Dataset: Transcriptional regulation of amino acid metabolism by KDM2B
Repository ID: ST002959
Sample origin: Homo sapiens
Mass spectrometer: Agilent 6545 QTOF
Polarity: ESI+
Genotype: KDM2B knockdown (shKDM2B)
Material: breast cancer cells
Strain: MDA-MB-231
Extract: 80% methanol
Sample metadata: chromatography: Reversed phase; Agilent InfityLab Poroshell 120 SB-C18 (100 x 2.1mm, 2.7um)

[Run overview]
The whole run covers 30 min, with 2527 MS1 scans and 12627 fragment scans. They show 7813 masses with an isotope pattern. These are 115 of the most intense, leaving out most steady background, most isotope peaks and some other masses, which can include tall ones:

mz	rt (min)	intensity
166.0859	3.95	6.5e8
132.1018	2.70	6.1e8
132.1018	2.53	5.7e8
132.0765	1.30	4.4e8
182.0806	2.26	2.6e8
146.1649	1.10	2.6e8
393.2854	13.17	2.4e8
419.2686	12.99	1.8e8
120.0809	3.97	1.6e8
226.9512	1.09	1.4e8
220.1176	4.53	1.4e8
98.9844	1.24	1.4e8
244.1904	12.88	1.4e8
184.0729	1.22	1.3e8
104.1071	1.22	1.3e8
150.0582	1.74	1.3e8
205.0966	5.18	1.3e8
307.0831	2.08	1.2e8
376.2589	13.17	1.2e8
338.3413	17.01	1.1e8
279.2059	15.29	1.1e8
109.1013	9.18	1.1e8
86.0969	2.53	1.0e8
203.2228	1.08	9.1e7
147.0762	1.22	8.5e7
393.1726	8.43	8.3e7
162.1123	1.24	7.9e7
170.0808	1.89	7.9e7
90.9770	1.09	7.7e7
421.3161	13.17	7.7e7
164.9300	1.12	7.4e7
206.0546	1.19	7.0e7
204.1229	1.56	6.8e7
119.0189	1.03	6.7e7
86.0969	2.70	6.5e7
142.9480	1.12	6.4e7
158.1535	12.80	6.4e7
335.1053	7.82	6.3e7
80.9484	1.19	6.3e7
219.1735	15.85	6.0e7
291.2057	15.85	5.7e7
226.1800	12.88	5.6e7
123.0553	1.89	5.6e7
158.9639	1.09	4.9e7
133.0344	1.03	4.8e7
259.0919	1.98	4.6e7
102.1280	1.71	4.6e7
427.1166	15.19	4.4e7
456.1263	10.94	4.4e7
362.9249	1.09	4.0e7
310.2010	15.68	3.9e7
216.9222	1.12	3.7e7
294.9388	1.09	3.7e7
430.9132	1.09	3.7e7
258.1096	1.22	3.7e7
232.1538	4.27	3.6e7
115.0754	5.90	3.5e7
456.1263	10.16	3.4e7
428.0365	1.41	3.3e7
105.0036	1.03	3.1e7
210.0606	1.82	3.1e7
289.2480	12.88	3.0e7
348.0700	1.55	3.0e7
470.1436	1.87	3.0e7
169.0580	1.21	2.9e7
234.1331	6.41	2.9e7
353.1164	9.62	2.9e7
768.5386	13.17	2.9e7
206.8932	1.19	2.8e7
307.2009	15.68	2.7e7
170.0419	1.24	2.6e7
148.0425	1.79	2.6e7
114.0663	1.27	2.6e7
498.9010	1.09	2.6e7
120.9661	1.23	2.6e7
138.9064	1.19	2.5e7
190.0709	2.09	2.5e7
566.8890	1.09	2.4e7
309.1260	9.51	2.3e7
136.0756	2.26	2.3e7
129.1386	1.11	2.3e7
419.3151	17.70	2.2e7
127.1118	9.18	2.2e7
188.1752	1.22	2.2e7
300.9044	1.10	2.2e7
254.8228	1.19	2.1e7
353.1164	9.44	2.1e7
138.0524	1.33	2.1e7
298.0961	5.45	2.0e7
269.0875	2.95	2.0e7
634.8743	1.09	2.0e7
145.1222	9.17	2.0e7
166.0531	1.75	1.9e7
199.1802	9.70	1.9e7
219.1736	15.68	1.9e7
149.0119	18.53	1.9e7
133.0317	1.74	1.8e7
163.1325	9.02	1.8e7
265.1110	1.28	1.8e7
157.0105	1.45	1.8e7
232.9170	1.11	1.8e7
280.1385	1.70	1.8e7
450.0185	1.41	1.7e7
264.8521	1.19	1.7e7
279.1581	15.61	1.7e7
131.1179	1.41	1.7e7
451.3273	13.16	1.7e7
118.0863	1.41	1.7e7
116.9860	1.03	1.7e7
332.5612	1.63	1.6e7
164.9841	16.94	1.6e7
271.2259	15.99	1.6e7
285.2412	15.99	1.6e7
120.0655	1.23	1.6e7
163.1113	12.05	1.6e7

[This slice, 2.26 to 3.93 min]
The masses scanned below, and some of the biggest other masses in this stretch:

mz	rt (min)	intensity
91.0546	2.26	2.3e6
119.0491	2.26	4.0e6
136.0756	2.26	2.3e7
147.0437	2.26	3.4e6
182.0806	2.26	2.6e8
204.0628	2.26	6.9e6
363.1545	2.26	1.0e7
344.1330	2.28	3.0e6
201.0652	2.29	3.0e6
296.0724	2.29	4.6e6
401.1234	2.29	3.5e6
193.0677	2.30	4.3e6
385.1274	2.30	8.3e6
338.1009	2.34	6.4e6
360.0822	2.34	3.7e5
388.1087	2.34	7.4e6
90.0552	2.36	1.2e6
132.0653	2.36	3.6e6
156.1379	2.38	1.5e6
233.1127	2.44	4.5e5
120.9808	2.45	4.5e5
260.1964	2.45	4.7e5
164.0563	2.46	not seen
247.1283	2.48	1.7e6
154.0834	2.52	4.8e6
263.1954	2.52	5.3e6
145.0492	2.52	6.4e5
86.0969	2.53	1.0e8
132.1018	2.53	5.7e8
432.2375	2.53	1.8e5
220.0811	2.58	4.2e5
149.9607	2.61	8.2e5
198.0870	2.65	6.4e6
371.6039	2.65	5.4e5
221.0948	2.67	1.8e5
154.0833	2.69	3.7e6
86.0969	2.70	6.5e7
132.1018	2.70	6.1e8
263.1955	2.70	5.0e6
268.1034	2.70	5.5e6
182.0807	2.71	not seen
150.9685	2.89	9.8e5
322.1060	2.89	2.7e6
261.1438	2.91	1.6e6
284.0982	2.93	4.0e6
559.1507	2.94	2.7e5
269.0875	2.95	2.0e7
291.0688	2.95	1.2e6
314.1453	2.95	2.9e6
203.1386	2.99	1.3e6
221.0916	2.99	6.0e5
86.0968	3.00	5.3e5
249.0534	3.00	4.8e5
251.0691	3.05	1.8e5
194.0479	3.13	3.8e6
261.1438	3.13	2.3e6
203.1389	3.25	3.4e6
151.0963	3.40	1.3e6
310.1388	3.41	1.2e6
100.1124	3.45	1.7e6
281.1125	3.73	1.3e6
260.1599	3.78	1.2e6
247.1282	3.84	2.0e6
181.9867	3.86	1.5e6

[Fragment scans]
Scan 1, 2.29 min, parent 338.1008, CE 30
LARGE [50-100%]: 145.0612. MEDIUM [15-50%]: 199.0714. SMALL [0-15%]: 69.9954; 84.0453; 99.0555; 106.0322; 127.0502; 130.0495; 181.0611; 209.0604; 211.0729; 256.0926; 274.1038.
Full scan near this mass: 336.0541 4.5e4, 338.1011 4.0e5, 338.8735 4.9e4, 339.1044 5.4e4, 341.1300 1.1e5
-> C11H20N3O7S+; most likely C11H19N3O7S as [M+H]+. No structure assigned. Class: Carboxylic acids and derivatives.
Peaks: 211.0729: C9H11N2O4+ | 199.0714: C8H11N2O4+ | 181.0611: C8H9N2O3+ | 145.0612: C5H9N2O3+ | 130.0495: C5H8NO3+ | 127.0502: C5H7N2O2+ | 106.0322: C3H8NOS+ | 99.0555: C4H7N2O+

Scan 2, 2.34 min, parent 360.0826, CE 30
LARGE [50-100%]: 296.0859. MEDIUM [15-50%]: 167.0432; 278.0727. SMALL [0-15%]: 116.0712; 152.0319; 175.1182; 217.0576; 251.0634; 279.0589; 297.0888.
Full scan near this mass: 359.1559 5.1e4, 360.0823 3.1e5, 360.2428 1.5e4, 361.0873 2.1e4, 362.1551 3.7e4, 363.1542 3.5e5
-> Comes out with scan 1, and together they fit one molecule, C11H19N3O7S, as [M+H]+ there and [M+Na]+ here. The ion is then C11H19N3NaO7S+.
Peaks: 296.0859: C10H15N3NaO6+ (CH4OS lost) | 167.0432: C5H8N2NaO3+ | 152.0319: C5H7NNaO3+ | 116.0712: C5H10NO2+
Ranked candidates for C11H19N3O7S [M+Na]+: CS(=O)CC(NC(=O)CCC(N)C(=O)O)C(=O)NCC(=O)O 17% | something else 83%

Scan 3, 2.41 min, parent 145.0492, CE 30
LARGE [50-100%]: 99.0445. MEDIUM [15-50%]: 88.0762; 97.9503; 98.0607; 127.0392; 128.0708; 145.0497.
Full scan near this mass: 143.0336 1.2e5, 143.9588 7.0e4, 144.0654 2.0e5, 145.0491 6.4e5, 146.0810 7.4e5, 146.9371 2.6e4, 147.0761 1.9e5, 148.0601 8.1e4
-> The ion is C6H9O4+. May be an in-source fragment.
Peaks: 145.0497: C6H9O4+ (precursor) | 127.0392: C6H7O3+ (H2O lost) | 99.0445: C5H7O2+ (CH2O2 lost)

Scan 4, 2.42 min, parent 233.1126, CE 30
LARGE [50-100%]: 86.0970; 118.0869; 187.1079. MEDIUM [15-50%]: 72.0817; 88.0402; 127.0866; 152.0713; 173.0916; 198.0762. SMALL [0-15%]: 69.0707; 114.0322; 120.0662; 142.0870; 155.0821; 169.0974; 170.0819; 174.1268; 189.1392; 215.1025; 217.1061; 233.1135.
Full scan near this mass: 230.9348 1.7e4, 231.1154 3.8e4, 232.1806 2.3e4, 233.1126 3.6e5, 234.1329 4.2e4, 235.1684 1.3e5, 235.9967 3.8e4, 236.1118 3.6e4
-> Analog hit: aspartylleucine | CC(C)CC(NC(=O)C(N)CC(=O)O)C(=O)O | [M+H]+ | delta -14.0157 | -CH2. 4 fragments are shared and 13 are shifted. So [M+H]+ of C9H16N2O5. Likely change: one CH2 fewer (demethylated form or lower homolog). The formula is firmer than the structure.
Peaks: 233.1135: C9H17N2O5+ (precursor) | 215.1025: C9H15N2O4+ (H2O lost) | 198.0762: C9H12NO4+ (H2O + NH3 lost) | 187.1079: C8H15N2O3+ (CH2O2 lost) | 170.0819: C8H12NO3+ (CH5NO2 lost) | 169.0974: C8H13N2O2+ (CH2O2 + H2O lost) | 155.0821: C7H11N2O2+ (C2H6O3 lost) | 152.0713: C8H10NO2+ | 142.0870: C7H12NO2+ (C2H5NO3 lost) | 127.0866: C6H11N2O+ | 118.0869: C5H12NO2+ | 88.0402: C3H6NO2+ | 86.0970: C5H12N+ | 72.0817: C4H10N+ | 69.0707: C5H9+

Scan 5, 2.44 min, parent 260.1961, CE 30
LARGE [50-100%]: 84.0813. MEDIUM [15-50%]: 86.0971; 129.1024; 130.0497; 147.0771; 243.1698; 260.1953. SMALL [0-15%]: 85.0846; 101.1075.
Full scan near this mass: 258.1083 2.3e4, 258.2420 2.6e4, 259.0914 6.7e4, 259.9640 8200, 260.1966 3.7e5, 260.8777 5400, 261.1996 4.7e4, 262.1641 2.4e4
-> C12H26N3O3+; most likely C12H25N3O3 as [M+H]+. No structure assigned. Class: Carboxylic acids and derivatives.
Peaks: 260.1953: C12H26N3O3+ (precursor) | 147.0771: C5H11N2O3+ | 130.0497: C5H8NO3+ | 129.1024: C6H13N2O+ | 101.1075: C5H13N2+ | 86.0971: C5H12N+ | 84.0813: C5H10N+
Ranked candidates for C12H25N3O3 [M+H]+: Lysyl-Isoleucine, CCC(C)C(NC(=O)C(N)CCCCN)C(=O)O 9% | isoleucyl-lysine, CCC(C)C(N)C(=O)NC(CCCCN)C(=O)O 5% | H-Lys-Leu-OH, CC(C)CC(NC(=O)C(N)CCCCN)C(=O)O 5% | 6-amino-2-(2-aminohexanoylamino)hexanoic acid, CCCCC(N)C(=O)NC(CCCCN)C(=O)O 3% | something else 78%

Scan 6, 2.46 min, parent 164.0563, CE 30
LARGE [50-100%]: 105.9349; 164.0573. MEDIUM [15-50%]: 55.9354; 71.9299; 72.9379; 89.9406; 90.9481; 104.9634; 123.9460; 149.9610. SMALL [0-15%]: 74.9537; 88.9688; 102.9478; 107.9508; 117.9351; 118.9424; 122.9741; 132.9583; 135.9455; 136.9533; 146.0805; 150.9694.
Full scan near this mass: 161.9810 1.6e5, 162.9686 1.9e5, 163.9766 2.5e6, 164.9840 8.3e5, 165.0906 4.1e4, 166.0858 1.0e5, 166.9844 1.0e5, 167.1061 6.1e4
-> Likely inorganic or metal-containing ion.

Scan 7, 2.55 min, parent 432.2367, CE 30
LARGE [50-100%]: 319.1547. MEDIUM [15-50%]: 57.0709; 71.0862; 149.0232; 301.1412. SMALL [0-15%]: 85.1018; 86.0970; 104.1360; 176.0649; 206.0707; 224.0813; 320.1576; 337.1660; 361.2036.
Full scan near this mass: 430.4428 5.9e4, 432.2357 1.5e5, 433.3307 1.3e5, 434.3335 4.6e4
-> Low-mass fragments fit 85.1018 C6H13+, 71.0862 C5H11+.

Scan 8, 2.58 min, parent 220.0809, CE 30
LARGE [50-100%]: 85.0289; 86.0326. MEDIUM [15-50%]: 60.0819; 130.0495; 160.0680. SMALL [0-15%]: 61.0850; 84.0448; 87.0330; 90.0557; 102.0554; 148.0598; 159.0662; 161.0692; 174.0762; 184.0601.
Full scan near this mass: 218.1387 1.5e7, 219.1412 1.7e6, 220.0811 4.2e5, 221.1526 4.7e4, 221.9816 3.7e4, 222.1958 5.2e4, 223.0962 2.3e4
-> C8H14NO6+; most likely C8H13NO6 as [M+H]+. No structure assigned. Class: Carboxylic acids and derivatives. A better scan would help confirm this.
Peaks: 184.0601: C8H10NO4+ (2 H2O lost) | 174.0762: C7H12NO4+ (CH2O2 lost) | 159.0662: C7H11O4+ (CH3NO2 lost) | 130.0495: C5H8NO3+ (C3H6O3 lost) | 102.0554: C4H8NO2+ | 90.0557: C3H8NO2+ | 85.0289: C4H5O2+ | 84.0448: C4H6NO+ | 60.0819: C3H10N+
Ranked candidates for C8H13NO6 [M+H]+: N-lactoylglutamic acid, CC(O)C(=O)NC(CCC(=O)O)C(=O)O 44% | something else 56%

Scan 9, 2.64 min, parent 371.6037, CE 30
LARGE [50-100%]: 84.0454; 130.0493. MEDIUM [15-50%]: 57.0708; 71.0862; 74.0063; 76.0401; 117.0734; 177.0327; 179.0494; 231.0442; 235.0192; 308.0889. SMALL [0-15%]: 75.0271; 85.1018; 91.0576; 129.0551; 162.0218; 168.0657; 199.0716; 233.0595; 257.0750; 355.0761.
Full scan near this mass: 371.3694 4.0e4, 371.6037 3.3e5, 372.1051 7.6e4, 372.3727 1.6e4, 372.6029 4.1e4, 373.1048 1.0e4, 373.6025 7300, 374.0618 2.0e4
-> Low-mass fragments fit 129.0551 C6H9O3+, 85.1018 C6H13+, 76.0401 C2H6NO2+, 71.0862 C5H11+.

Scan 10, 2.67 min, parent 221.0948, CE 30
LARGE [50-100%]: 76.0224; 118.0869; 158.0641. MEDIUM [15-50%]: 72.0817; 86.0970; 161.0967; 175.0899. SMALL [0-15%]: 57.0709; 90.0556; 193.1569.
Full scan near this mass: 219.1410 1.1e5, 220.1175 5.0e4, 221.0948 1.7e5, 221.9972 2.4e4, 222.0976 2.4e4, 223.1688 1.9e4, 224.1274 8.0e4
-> C8H17N2O3S+; most likely C8H16N2O3S as [M+H]+. No structure assigned. Class: Carboxylic acids and derivatives.
Peaks: 175.0899: C7H15N2OS+ (CH2O2 lost) | 158.0641: C7H12NOS+ (CH5NO2 lost) | 118.0869: C5H12NO2+ | 90.0556: C3H8NO2+ | 86.0970: C5H12N+ | 76.0224: C2H6NS+ | 72.0817: C4H10N+ | 57.0709: C4H9+
Ranked candidates for C8H16N2O3S [M+H]+: cysteinyl-valine, CC(C)C(NC(=O)C(N)CS)C(=O)O 42% | something else 58%

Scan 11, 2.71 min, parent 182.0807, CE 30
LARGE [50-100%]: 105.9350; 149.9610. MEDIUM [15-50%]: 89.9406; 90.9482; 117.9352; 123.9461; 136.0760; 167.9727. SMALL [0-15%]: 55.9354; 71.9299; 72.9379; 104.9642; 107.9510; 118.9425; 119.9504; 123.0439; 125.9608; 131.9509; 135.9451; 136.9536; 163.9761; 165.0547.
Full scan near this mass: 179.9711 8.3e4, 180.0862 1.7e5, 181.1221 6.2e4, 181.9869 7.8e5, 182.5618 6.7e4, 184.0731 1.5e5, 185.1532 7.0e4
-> C9H12NO3+; most likely C9H11NO3 as [M+H]+. No structure assigned. Much of the strong signal is not assigned to this ion.

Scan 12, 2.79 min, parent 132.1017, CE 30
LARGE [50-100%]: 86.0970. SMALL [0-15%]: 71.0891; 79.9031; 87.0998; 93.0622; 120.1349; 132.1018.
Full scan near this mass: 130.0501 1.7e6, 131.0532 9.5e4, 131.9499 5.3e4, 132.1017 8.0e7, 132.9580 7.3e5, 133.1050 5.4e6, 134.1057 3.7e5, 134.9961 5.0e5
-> C6H14NO2+; most likely C6H13NO2 as [M+H]+. No structure assigned. Class: Carboxylic acids and derivatives.
Peaks: 132.1018: C6H14NO2+ (precursor) | 86.0970: C5H12N+ (CH2O2 lost)
Ranked candidates for C6H13NO2 [M+H]+: Leucine, CC(C)CC(N)C(=O)O 35% | something else 65%

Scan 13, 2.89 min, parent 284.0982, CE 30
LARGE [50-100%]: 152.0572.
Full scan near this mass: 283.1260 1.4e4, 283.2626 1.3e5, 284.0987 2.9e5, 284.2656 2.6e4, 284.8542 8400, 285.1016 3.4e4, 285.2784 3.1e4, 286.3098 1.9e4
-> The ion is C10H14N5O5+.
Peaks: 152.0572: C5H6N5O+
Ranked candidates for C10H13N5O5 [M+H]+: Guanosine, Nc1nc2c(ncn2C2OC(CO)C(O)C2O)c(=O)[nH]1 35% | Crotonoside, Nc1nc(O)nc2c1ncn2C1OC(CO)C(O)C1O 4% | something else 61%

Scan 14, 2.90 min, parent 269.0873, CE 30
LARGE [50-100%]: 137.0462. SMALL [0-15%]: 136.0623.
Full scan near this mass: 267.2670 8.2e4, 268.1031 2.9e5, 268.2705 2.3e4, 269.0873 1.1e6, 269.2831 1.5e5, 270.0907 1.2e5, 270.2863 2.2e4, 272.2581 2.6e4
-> C10H12N4O5, seen as [M+H]+; assigned to Inosine, O=c1nc[nH]c2c1ncn2C1OC(CO)C(O)C1O. Class: Purine nucleosides.
Peaks: 137.0462: C5H5N4O+ (*n1cnc2c(=O)nc[nH]c21)
Ranked candidates for C10H12N4O5 [M+H]+: Inosine, O=c1nc[nH]c2c1ncn2C1OC(CO)C(O)C1O 91% | something else 9%

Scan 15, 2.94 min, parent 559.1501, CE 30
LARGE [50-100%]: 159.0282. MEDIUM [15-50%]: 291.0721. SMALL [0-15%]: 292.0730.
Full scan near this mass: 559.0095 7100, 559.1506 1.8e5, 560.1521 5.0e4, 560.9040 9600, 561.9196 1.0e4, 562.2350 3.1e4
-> Elutes with scan 14, and the two masses fit one molecule, C10H12N4O5, as [M+H]+ there and [2M+Na]+ here. That would make the ion C20H24N8NaO10+.
Peaks: 159.0282: C5H4N4NaO+

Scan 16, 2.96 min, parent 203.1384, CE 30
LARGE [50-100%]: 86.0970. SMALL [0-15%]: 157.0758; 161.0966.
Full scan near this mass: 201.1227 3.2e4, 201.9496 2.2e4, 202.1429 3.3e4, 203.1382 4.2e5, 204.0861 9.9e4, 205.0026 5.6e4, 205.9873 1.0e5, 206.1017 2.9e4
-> C9H19N2O3+; most likely C9H18N2O3 as [M+H]+. No structure assigned. Class: Carboxylic acids and derivatives.
Peaks: 86.0970: C5H12N+
Ranked candidates for C9H18N2O3 [M+H]+: Ala-Ile, CCC(C)C(NC(=O)C(C)N)C(=O)O 24% | Ala-Leu, CC(C)CC(NC(=O)C(C)N)C(=O)O 4% | something else 72%

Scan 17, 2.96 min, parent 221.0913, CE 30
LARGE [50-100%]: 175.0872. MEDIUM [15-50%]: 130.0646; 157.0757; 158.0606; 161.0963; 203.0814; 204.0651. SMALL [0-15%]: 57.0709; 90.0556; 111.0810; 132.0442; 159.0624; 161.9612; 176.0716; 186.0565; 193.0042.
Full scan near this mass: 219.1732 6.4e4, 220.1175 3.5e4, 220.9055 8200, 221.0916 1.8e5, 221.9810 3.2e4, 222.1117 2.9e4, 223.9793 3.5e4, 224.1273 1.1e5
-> C11H13N2O3+; most likely C11H12N2O3 as [M+H]+. No structure assigned.
Peaks: 203.0814: C11H11N2O2+ (H2O lost) | 186.0565: C11H8NO2+ (H2O + NH3 lost) | 176.0716: C10H10NO2+ (CH3NO lost) | 175.0872: C10H11N2O+ (CH2O2 lost) | 158.0606: C10H8NO+ (CH5NO2 lost) | 157.0757: C10H9N2+ (CH2O2 + H2O lost) | 132.0442: C8H6NO+ (C3H7NO2 lost) | 130.0646: C9H8N+ (C2H5NO3 lost) | 90.0556: C3H8NO2+
Ranked candidates for C11H12N2O3 [M+H]+: Oxindolylalanine, NC(CC1C(=O)Nc2ccccc21)C(=O)O 46% | O=C(O)C1CC2c3ccccc3NOC2N1 4% | 2-(3-amino-2-oxo-3,4-dihydro-1H-quinolin-4-yl)acetic acid, NC1C(=O)Nc2ccccc2C1CC(=O)O 4% | O=C(O)C1CC2(O)c3ccccc3NC2N1 3% | something else 43%

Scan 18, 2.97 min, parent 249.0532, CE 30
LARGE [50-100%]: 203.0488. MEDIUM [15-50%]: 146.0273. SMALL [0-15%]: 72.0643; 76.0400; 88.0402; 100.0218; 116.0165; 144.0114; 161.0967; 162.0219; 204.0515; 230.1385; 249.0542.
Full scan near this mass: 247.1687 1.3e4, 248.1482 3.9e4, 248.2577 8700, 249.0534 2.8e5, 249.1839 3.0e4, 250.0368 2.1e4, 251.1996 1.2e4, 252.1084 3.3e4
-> C8H13N2O5S+; most likely C8H12N2O5S as [M+H]+. No structure assigned. Class: Carboxylic acids and derivatives.
Peaks: 249.0542: C8H13N2O5S+ (precursor) | 203.0488: C7H11N2O3S+ (CH2O2 lost) | 162.0219: C5H8NO3S+ (C3H5NO2 lost) | 146.0273: C5H8NO2S+ | 144.0114: C5H6NO2S+ | 100.0218: C4H6NS+ | 88.0402: C3H6NO2+
Ranked candidates for C8H12N2O5S [M+H]+: CC1(C(=O)O)NC(C(=O)NCC(=O)O)CS1 (in silico) 17% | O=C(O)CNC(=O)C1CSCC(C(=O)O)N1 (in silico) 3% | something else 80%

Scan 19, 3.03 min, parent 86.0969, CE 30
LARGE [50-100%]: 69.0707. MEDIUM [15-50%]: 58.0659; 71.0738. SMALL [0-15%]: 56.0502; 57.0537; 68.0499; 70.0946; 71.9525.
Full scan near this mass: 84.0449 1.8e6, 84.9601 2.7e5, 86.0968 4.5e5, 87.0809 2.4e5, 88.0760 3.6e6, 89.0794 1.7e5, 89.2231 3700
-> Losses from the precursor: NH3 to 69.0707, C2H4 to 58.0659. Low-mass fragments fit 69.0707 C5H9+, 58.0659 C3H8N+, 56.0502 C3H6N+.

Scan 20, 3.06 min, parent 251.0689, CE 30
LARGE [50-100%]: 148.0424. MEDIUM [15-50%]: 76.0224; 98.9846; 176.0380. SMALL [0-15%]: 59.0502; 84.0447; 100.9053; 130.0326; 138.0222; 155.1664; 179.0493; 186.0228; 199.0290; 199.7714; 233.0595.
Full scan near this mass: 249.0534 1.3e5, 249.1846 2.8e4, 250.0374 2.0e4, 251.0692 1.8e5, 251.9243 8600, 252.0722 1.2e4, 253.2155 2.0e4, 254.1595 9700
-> C8H15N2O5S+; most likely C8H14N2O5S as [M+H]+. No structure assigned. Class: Carboxylic acids and derivatives.
Peaks: 233.0595: C8H13N2O4S+ (H2O lost) | 186.0228: C7H8NO3S+ | 179.0493: C5H11N2O3S+ (C3H4O2 lost) | 176.0380: C6H10NO3S+ (C2H5NO2 lost) | 148.0424: C5H10NO2S+ | 138.0222: C3H8NO3S+ | 130.0326: C5H8NOS+ | 76.0224: C2H6NS+ | 59.0502: C3H7O+
Ranked candidates for C8H14N2O5S [M+H]+: CC(O)C(=O)NC(CS)C(=O)NCC(=O)O (in silico) 21% | something else 79%

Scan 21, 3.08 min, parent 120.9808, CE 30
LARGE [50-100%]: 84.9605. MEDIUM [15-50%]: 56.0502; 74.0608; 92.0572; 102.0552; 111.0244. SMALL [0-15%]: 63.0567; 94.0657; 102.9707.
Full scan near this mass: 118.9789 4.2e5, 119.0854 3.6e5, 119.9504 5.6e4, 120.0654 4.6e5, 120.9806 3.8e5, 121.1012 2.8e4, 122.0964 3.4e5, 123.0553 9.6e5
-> Losses from the precursor: H2O to 102.9707, 2 H2O to 84.9605.

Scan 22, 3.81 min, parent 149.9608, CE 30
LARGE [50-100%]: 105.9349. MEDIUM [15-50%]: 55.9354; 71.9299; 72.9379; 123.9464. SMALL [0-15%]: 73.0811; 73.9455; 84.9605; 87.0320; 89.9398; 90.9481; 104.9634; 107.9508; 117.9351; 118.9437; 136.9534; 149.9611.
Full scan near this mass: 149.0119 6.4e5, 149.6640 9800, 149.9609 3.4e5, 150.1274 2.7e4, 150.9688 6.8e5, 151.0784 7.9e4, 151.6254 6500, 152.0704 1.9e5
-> Likely inorganic or metal-containing ion.

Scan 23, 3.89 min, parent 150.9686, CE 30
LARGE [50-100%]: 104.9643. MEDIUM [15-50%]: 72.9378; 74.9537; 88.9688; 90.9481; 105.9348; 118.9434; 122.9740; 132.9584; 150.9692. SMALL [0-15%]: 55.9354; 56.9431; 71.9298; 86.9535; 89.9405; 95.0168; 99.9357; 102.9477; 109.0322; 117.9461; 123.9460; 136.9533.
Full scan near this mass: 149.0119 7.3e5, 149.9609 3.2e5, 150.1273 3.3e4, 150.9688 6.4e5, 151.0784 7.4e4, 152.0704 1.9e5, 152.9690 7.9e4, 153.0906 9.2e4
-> Likely inorganic or metal-containing ion.

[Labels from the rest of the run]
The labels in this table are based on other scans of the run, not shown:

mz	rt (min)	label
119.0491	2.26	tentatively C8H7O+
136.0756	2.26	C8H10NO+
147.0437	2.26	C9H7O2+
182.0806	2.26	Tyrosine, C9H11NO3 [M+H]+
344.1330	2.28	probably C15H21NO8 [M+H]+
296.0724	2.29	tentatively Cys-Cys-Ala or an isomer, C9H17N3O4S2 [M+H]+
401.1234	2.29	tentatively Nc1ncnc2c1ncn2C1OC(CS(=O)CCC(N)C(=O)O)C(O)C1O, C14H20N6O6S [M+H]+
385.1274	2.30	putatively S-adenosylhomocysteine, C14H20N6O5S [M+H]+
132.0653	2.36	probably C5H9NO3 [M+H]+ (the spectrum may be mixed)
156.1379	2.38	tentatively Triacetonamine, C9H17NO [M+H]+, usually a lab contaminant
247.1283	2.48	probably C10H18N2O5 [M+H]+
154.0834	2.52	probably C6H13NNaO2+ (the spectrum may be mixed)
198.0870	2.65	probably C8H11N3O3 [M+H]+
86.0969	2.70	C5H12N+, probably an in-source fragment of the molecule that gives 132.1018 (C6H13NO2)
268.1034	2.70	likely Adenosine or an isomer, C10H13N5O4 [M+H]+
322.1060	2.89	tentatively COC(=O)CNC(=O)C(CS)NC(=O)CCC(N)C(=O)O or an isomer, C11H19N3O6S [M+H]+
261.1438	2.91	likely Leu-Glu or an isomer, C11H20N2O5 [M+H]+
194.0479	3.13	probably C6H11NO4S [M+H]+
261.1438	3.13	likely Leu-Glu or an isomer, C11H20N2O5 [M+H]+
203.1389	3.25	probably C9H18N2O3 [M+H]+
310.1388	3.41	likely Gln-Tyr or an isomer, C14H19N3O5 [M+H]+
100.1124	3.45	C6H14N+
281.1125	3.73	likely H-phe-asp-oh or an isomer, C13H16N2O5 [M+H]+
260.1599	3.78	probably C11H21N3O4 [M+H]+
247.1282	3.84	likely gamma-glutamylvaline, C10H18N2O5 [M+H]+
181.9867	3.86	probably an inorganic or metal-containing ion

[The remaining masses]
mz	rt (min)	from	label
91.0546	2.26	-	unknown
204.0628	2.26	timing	probably [M+Na]+ of the molecule that gives 182.0806 (Tyrosine)
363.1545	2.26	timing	probably [2M+H]+ of the molecule that gives 182.0806 (Tyrosine)
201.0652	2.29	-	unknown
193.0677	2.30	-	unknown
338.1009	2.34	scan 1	probably C11H19N3O7S [M+H]+
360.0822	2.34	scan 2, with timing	probably [M+Na]+ of the molecule that gives 338.1009 (C11H19N3O7S)
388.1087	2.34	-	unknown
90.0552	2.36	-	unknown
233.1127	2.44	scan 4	probably C9H16N2O5 [M+H]+
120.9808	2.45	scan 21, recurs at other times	unknown (perhaps background, or a peak's tail)
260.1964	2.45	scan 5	probably C12H25N3O3 [M+H]+
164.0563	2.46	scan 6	probably an inorganic or metal-containing ion (not in the survey scan, so doubtful)
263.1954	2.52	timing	probably [2M+H]+ of the molecule that gives 154.0834 (C6H13NO2)
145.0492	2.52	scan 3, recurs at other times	C6H9O4+ (perhaps background, or a peak's tail)
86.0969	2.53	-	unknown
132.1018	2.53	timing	probably [M+H]+ of the molecule that gives 154.0834 (C6H13NO2)
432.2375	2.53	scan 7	unknown
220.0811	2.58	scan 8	probably C8H13NO6 [M+H]+
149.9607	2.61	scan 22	probably an inorganic or metal-containing ion
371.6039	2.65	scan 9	unknown
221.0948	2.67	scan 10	probably C8H16N2O3S [M+H]+
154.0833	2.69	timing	probably [M+Na]+ of the molecule that gives 132.1018 (C6H13NO2)
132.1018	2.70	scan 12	probably C6H13NO2 [M+H]+
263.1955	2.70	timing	probably [2M+H]+ of the molecule that gives 132.1018 (C6H13NO2)
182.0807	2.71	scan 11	probably C9H11NO3 [M+H]+ (the spectrum may be mixed) (not in the survey scan, so doubtful)
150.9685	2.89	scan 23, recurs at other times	probably an inorganic or metal-containing ion (perhaps background, or a peak's tail)
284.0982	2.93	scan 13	C10H14N5O5+
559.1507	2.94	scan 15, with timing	probably [2M+Na]+ of the molecule that gives 269.0875 (Inosine)
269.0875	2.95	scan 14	Inosine, C10H12N4O5 [M+H]+
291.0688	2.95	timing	probably [M+Na]+ of the molecule that gives 269.0875 (Inosine)
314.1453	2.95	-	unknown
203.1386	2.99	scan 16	probably C9H18N2O3 [M+H]+
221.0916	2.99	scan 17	probably C11H12N2O3 [M+H]+
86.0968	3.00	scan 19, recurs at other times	unknown (perhaps background, or a peak's tail)
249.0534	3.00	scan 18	probably C8H12N2O5S [M+H]+
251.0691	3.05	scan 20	probably C8H14N2O5S [M+H]+
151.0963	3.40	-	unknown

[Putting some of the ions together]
- At 2.26 min, 3 masses probably come from one molecule, Tyrosine (C9H11NO3): 182.0806 [M+H]+, 204.0628 [M+Na]+ and 363.1545 [2M+H]+.
- At 2.34 min, 2 masses probably come from one molecule, C11H19N3O7S: 338.1009 [M+H]+ and 360.0822 [M+Na]+.
- At 2.52 min, 3 masses probably come from one molecule, C6H13NO2: 154.0834 [M+Na]+, 132.1018 [M+H]+ and 263.1954 [2M+H]+.
- At 2.70 min, 4 masses probably come from one molecule, C6H13NO2: 132.1018 [M+H]+, 154.0833 [M+Na]+, 263.1955 [2M+H]+ and 86.0969 fragment.
- At 2.95 min, 3 masses probably come from one molecule, Inosine (C10H12N4O5): 269.0875 [M+H]+, 291.0688 [M+Na]+ and 559.1507 [2M+Na]+.